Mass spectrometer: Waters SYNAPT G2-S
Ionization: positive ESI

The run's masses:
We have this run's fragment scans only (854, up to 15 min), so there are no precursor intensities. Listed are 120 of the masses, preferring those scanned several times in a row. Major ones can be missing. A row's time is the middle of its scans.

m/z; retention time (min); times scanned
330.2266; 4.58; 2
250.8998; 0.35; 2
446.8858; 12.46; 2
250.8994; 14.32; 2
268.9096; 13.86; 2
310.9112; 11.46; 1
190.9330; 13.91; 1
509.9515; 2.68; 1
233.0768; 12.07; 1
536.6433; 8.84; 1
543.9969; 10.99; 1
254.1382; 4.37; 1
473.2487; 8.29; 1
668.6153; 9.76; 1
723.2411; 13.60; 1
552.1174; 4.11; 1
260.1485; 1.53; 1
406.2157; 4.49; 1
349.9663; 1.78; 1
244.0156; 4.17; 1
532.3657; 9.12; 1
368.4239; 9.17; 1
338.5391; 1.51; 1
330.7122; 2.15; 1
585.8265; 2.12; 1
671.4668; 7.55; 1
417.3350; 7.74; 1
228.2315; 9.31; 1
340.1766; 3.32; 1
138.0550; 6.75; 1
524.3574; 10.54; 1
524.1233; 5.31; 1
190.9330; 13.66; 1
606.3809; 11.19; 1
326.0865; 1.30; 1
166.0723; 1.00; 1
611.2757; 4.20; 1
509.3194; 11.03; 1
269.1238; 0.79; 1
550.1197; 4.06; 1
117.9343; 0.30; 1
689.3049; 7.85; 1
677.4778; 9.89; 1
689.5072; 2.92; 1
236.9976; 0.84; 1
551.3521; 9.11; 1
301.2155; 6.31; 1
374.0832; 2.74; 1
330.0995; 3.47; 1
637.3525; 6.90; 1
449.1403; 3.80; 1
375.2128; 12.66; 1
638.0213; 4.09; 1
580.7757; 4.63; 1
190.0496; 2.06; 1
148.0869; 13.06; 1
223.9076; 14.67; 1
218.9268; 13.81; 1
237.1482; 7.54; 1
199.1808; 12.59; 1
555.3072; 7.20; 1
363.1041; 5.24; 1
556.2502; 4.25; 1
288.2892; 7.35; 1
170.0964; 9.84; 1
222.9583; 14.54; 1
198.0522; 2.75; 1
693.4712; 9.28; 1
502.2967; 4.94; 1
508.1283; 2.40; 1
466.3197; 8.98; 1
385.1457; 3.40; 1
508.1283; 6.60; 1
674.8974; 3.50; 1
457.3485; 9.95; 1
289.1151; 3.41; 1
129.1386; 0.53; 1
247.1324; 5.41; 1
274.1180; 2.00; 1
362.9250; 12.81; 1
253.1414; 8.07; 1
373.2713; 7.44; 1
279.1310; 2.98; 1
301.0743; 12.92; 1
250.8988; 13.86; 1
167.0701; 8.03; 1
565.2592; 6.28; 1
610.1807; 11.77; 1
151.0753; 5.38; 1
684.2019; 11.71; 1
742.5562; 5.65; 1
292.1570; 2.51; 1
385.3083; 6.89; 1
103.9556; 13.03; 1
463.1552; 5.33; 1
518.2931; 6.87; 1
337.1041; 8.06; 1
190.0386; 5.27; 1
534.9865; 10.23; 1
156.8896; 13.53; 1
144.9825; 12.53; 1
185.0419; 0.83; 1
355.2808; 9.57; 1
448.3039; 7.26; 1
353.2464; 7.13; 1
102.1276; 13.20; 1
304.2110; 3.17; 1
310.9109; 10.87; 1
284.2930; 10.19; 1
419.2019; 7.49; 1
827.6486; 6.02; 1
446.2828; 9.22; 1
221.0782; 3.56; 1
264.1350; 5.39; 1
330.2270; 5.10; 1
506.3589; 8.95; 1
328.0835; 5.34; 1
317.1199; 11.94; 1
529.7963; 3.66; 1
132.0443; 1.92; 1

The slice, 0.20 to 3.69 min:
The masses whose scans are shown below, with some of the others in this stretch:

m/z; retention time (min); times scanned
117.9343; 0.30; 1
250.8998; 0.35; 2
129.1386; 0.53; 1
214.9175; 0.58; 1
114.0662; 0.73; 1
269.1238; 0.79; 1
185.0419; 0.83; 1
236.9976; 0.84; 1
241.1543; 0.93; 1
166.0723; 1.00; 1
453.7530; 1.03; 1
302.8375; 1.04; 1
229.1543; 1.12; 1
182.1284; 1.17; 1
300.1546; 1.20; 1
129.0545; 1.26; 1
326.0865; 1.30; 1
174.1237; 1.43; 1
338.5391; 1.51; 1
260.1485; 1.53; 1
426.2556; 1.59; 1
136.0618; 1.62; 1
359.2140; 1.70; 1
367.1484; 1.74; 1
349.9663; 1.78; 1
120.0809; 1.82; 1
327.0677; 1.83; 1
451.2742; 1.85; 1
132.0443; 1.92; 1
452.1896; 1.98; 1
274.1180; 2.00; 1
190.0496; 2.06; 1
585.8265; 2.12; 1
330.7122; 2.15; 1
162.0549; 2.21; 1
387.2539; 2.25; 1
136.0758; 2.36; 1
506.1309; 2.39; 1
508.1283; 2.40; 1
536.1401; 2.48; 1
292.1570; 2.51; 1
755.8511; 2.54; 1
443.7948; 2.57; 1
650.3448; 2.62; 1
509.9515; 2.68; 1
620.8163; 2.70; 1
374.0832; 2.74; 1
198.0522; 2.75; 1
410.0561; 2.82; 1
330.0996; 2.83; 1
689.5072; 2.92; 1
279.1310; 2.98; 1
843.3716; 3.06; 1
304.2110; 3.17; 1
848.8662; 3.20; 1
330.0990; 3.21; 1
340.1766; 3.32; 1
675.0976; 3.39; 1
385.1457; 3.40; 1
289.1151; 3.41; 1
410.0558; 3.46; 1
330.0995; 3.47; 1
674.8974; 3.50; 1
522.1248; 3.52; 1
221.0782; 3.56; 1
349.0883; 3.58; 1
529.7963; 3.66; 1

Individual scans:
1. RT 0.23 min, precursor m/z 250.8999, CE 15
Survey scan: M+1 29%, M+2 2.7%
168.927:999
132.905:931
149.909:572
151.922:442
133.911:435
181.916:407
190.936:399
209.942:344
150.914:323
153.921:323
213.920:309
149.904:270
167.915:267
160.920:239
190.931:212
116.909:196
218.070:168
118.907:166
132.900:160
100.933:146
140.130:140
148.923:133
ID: Likely inorganic or metal-containing ion. A better scan would help confirm this.

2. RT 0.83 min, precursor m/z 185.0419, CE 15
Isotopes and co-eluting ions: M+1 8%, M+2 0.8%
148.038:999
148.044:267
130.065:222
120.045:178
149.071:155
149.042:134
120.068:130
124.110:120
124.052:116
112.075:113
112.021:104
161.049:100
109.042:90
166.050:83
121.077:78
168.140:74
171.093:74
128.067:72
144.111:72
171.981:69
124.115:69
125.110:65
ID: Formula: undetermined. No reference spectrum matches.

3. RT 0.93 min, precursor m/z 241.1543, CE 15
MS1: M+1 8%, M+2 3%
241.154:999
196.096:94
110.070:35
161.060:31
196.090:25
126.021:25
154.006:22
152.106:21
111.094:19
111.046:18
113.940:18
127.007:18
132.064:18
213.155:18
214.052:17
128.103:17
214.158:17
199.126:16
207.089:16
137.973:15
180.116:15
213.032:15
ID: Ion formula C12H21N2O3+; adduct and structure open. A better scan would help confirm this.

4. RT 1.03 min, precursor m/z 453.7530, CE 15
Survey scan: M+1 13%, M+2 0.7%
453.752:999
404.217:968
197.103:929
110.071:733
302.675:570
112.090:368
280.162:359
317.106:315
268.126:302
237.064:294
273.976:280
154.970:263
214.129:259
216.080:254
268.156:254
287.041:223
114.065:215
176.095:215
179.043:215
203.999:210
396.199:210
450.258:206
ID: By mass alone: 114.065 C4H8N3O+. Formula: undetermined. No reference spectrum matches.

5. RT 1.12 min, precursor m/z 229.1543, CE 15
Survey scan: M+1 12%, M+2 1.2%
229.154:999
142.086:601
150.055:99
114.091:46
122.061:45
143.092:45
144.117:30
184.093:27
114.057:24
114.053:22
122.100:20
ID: Ion formula probably C11H21N2O3+.
Fragment ions:
  114.091 = C6H12NO+
  122.061 = C7H8NO+
  142.086 = C7H12NO2+ (C4H9NO lost)
  229.154 = C11H21N2O3+ (precursor)

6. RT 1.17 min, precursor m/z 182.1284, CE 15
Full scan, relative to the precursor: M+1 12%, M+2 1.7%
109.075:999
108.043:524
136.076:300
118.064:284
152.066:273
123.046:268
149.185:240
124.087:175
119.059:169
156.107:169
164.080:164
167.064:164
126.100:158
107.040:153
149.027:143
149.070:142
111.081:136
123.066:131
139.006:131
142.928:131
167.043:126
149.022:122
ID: Ion formula probably C9H16N3O+. The call may need more than this one scan. Some main peaks are unassigned, so the spectrum may be mixed.

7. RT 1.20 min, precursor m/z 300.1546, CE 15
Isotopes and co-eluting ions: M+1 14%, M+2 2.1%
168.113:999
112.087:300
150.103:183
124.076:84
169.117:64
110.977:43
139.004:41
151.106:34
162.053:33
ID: Likely formula C13H21N3O5 ([M+H]+, ion C13H22N3O5+).
Fragment ions:
  112.087 = C5H10N3+
  124.076 = C7H10NO+
  150.103 = C8H12N3+
  168.113 = C8H14N3O+
Possible structures for C13H21N3O5 [M+H]+ (probability):
  0.35 CCC(=O)NCCc1cn(C2OC(CO)C(O)C2O)cn1
  0.65 not listed

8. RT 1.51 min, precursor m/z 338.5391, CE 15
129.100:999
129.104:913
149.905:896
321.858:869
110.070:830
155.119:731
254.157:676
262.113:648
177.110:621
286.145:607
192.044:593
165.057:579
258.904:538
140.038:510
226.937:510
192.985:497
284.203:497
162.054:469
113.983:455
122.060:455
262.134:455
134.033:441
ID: Likely multiply charged ion. This ion alone may not settle the call. The spectrum may be mixed.

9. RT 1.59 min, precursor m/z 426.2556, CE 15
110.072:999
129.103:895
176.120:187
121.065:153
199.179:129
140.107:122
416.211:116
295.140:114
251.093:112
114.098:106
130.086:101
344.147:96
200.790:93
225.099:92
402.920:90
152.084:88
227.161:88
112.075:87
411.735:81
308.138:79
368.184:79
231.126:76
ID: By mass alone: 129.103 C6H13N2O+. Formula: undetermined. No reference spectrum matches. The spectrum may be mixed.

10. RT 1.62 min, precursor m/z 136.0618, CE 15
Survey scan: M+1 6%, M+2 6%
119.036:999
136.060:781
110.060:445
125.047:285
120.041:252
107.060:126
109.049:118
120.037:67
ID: Losses from the precursor: NH3 to 119.036. Formula: undetermined. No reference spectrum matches.

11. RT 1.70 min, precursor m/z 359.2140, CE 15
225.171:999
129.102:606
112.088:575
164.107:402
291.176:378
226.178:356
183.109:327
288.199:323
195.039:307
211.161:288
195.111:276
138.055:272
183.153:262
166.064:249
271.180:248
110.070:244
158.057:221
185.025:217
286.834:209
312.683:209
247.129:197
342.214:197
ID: Formula: undetermined. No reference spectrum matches. The spectrum may be mixed.

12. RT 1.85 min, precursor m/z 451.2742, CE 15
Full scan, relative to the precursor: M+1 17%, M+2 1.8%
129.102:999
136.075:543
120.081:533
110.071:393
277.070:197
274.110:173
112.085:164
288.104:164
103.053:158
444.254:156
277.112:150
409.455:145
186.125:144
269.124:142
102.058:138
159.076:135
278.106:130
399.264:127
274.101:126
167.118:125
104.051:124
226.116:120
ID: Formula: undetermined. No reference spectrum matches.

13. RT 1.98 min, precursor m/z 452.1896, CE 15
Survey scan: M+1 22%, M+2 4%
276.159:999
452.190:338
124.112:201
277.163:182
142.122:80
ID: Losses from the precursor: C6H8O6 to 276.159. By mass alone: 124.112 C8H14N+. Formula candidates: C26H30NO4S+ 0.40; C22H30NO9+ 0.14. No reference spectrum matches.

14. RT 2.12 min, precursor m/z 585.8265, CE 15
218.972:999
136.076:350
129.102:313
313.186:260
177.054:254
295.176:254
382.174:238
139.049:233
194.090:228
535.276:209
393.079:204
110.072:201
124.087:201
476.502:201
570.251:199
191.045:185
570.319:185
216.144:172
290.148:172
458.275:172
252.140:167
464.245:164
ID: Formula: undetermined. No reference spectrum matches. The spectrum may be mixed.

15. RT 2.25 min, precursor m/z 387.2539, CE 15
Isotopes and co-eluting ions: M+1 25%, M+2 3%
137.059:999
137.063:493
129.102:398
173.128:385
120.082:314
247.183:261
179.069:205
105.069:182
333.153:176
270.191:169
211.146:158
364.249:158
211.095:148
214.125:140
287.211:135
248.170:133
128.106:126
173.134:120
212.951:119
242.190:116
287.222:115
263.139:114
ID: By mass alone: 120.082 C8H10N+. Formula: undetermined. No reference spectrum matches.

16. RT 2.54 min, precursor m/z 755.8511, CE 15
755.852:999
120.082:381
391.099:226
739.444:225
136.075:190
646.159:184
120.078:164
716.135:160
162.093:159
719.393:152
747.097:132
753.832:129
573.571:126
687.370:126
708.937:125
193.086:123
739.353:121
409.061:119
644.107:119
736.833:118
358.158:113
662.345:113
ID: By mass alone: 120.082 C8H10N+. Formula: undetermined. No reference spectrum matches. The spectrum may be mixed.

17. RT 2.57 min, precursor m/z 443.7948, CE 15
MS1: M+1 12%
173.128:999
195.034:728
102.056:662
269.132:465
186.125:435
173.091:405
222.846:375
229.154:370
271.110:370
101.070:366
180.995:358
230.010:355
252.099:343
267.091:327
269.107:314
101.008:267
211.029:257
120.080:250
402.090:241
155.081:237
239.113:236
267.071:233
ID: By mass alone: 102.056 C4H8NO2+, 101.070 C4H9N2O+. Formula: undetermined. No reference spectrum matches.

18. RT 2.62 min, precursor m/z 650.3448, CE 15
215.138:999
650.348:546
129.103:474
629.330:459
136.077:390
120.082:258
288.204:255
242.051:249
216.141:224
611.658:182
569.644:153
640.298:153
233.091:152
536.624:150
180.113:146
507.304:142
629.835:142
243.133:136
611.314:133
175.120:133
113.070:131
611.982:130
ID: By mass alone: 136.077 C8H10NO+, 120.082 C8H10N+. Formula: undetermined. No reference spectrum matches. The spectrum may be mixed.

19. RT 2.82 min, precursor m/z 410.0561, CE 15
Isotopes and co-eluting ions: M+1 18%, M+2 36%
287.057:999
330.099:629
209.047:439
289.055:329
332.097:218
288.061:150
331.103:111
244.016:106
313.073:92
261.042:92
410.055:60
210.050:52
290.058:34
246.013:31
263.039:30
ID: Likely formula C17H16ClN3O5S ([M+H]+, ion C17H17ClN3O5S+). Class: Benzoxazines.
Fragment ions:
  261.042 = C13H10ClN2O2+
  287.057 = C15H12ClN2O2+
  313.073 = C17H14ClN2O2+ (H3NO3S lost)
  330.099 = C17H17ClN3O2+ (SO3 lost)
  410.055 = C17H17ClN3O5S+ (precursor)
Possible structures for C17H16ClN3O5S [M+H]+ (probability):
  0.09 O=S(=O)(O)Oc1ccc2c(c1)N=C(N1CCNCC1)c1cc(Cl)ccc1O2 (in silico)
  0.06 O=S(=O)(O)Oc1ccc2c(c1)Oc1ccc(Cl)cc1C(N1CCNCC1)=N2 (in silico)
  0.85 not listed

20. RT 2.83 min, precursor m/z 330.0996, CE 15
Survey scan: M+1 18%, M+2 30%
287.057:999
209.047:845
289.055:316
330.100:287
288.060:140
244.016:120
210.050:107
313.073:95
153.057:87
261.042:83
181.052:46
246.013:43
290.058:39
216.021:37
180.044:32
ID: Likely formula C17H16ClN3O2 ([M+H]+, ion C17H17ClN3O2+).
Fragment ions:
  181.052 = C9H10ClN2+
  209.047 = C10H10ClN2O+
  244.016 = C13H7ClNO2+ (C4H10N2 lost)
  261.042 = C13H10ClN2O2+ (C4H7N lost)
  287.057 = C15H12ClN2O2+ (C2H5N lost)
  313.073 = C17H14ClN2O2+ (NH3 lost)
  330.100 = C17H17ClN3O2+ (precursor)
Possible structures for C17H16ClN3O2 [M+H]+ (probability):
  0.16 8-Hydroxyamoxapine, Oc1ccc2c(c1)N=C(N1CCNCC1)c1cc(Cl)ccc1O2
  0.16 7-Hydroxyamoxapine, Oc1ccc2c(c1)Oc1ccc(Cl)cc1C(N1CCNCC1)=N2
  0.68 not listed

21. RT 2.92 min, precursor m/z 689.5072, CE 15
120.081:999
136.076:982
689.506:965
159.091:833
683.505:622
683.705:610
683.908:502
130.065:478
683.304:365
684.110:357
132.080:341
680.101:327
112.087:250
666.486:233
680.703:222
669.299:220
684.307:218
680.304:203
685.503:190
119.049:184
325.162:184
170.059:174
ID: By mass alone: 130.065 C9H8N+, 120.081 C8H10N+. Formula: undetermined. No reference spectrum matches. The spectrum may be mixed.

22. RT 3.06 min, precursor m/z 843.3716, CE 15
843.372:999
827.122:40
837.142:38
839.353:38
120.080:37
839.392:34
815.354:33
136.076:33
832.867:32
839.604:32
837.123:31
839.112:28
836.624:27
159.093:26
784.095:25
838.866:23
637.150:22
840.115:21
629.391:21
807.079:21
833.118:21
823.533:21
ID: Likely multiply charged ion. This ion alone may not settle the call. The spectrum may be mixed.

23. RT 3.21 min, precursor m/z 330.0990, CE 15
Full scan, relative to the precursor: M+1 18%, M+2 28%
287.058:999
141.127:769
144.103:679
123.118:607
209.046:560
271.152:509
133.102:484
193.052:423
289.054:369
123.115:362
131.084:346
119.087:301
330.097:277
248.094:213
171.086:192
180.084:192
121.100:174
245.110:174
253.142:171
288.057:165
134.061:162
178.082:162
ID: Ion formula C17H17ClN3O2+; adduct and structure open. A better scan would help confirm this.

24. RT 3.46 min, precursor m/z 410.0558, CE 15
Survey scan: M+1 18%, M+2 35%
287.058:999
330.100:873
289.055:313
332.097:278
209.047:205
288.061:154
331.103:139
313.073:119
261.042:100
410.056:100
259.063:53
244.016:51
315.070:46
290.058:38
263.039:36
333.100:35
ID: Likely formula C17H16ClN3O5S ([M+H]+, ion C17H17ClN3O5S+). Class: Benzoxazines.
Fragment ions:
  261.042 = C13H10ClN2O2+
  287.058 = C15H12ClN2O2+
  313.073 = C17H14ClN2O2+ (H3NO3S lost)
  330.100 = C17H17ClN3O2+ (SO3 lost)
  410.056 = C17H17ClN3O5S+ (precursor)
Possible structures for C17H16ClN3O5S [M+H]+ (probability):
  0.09 O=S(=O)(O)Oc1ccc2c(c1)N=C(N1CCNCC1)c1cc(Cl)ccc1O2 (in silico)
  0.06 O=S(=O)(O)Oc1ccc2c(c1)Oc1ccc(Cl)cc1C(N1CCNCC1)=N2 (in silico)
  0.85 not listed

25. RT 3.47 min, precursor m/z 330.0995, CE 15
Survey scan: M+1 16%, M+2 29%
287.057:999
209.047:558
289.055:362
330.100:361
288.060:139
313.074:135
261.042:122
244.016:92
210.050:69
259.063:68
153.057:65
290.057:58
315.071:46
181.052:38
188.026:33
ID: Likely formula C17H16ClN3O2 ([M+H]+, ion C17H17ClN3O2+).
Fragment ions:
  209.047 = C10H10ClN2O+
  244.016 = C13H7ClNO2+ (C4H10N2 lost)
  259.063 = C14H12ClN2O+ (C3H5NO lost)
  261.042 = C13H10ClN2O2+ (C4H7N lost)
  287.057 = C15H12ClN2O2+ (C2H5N lost)
  313.074 = C17H14ClN2O2+ (NH3 lost)
  330.100 = C17H17ClN3O2+ (precursor)
Possible structures for C17H16ClN3O2 [M+H]+ (probability):
  0.16 8-Hydroxyamoxapine, Oc1ccc2c(c1)N=C(N1CCNCC1)c1cc(Cl)ccc1O2
  0.16 7-Hydroxyamoxapine, Oc1ccc2c(c1)Oc1ccc(Cl)cc1C(N1CCNCC1)=N2
  0.68 not listed

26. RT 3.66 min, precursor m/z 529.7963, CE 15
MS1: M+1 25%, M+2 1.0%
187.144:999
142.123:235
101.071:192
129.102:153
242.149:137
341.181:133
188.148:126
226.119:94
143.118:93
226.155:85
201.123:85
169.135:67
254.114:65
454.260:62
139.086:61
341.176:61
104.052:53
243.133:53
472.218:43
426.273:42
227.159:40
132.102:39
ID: By mass alone: 169.135 C9H17N2O+, 101.071 C4H9N2O+. Formula: undetermined. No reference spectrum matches.

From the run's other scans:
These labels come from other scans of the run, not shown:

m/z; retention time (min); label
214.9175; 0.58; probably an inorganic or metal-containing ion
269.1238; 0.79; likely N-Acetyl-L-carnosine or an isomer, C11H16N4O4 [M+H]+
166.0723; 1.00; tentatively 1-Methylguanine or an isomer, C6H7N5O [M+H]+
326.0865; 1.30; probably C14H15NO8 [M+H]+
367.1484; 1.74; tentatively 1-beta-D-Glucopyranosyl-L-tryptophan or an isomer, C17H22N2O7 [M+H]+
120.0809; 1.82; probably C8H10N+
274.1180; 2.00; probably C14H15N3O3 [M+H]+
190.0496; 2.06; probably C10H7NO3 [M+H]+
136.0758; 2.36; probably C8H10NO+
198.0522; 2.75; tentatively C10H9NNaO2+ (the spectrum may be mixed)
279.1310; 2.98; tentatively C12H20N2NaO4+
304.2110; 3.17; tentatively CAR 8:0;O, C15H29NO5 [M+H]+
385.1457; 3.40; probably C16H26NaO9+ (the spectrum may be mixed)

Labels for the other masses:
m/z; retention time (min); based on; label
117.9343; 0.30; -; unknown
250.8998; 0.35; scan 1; probably an inorganic or metal-containing ion
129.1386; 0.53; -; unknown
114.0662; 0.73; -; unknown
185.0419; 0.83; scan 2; unknown
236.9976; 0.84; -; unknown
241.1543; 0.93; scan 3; probably C12H21N2O3+
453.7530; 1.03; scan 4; unknown
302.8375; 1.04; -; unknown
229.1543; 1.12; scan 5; tentatively C11H21N2O3+
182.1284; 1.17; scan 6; tentatively C9H16N3O+ (the spectrum may be mixed)
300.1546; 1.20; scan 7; probably C13H21N3O5 [M+H]+
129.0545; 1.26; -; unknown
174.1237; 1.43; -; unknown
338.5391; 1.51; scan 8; probably a multiply charged ion
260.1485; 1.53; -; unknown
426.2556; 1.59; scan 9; unknown
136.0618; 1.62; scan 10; unknown
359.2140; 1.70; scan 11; unknown
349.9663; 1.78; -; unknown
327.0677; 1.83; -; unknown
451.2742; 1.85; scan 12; unknown
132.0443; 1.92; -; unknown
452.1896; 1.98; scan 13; unknown
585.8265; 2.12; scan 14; unknown
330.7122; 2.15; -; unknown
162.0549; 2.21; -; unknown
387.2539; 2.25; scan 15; unknown
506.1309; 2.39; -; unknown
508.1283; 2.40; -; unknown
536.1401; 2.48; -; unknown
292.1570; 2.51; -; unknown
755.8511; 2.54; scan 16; unknown
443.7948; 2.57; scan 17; unknown
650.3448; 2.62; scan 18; unknown
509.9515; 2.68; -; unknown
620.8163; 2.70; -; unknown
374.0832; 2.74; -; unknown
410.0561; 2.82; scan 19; probably C17H16ClN3O5S [M+H]+
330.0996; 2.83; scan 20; probably C17H16ClN3O2 [M+H]+
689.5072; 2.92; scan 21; unknown
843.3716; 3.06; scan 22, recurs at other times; probably a multiply charged ion (perhaps background, or a peak's tail)
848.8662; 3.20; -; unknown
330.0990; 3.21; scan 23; probably C17H17ClN3O2+
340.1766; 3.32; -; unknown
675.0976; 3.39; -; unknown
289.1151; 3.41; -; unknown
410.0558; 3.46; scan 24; probably C17H16ClN3O5S [M+H]+
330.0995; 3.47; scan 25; probably C17H16ClN3O2 [M+H]+
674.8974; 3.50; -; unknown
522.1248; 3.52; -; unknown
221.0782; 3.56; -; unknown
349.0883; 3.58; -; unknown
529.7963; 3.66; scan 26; unknown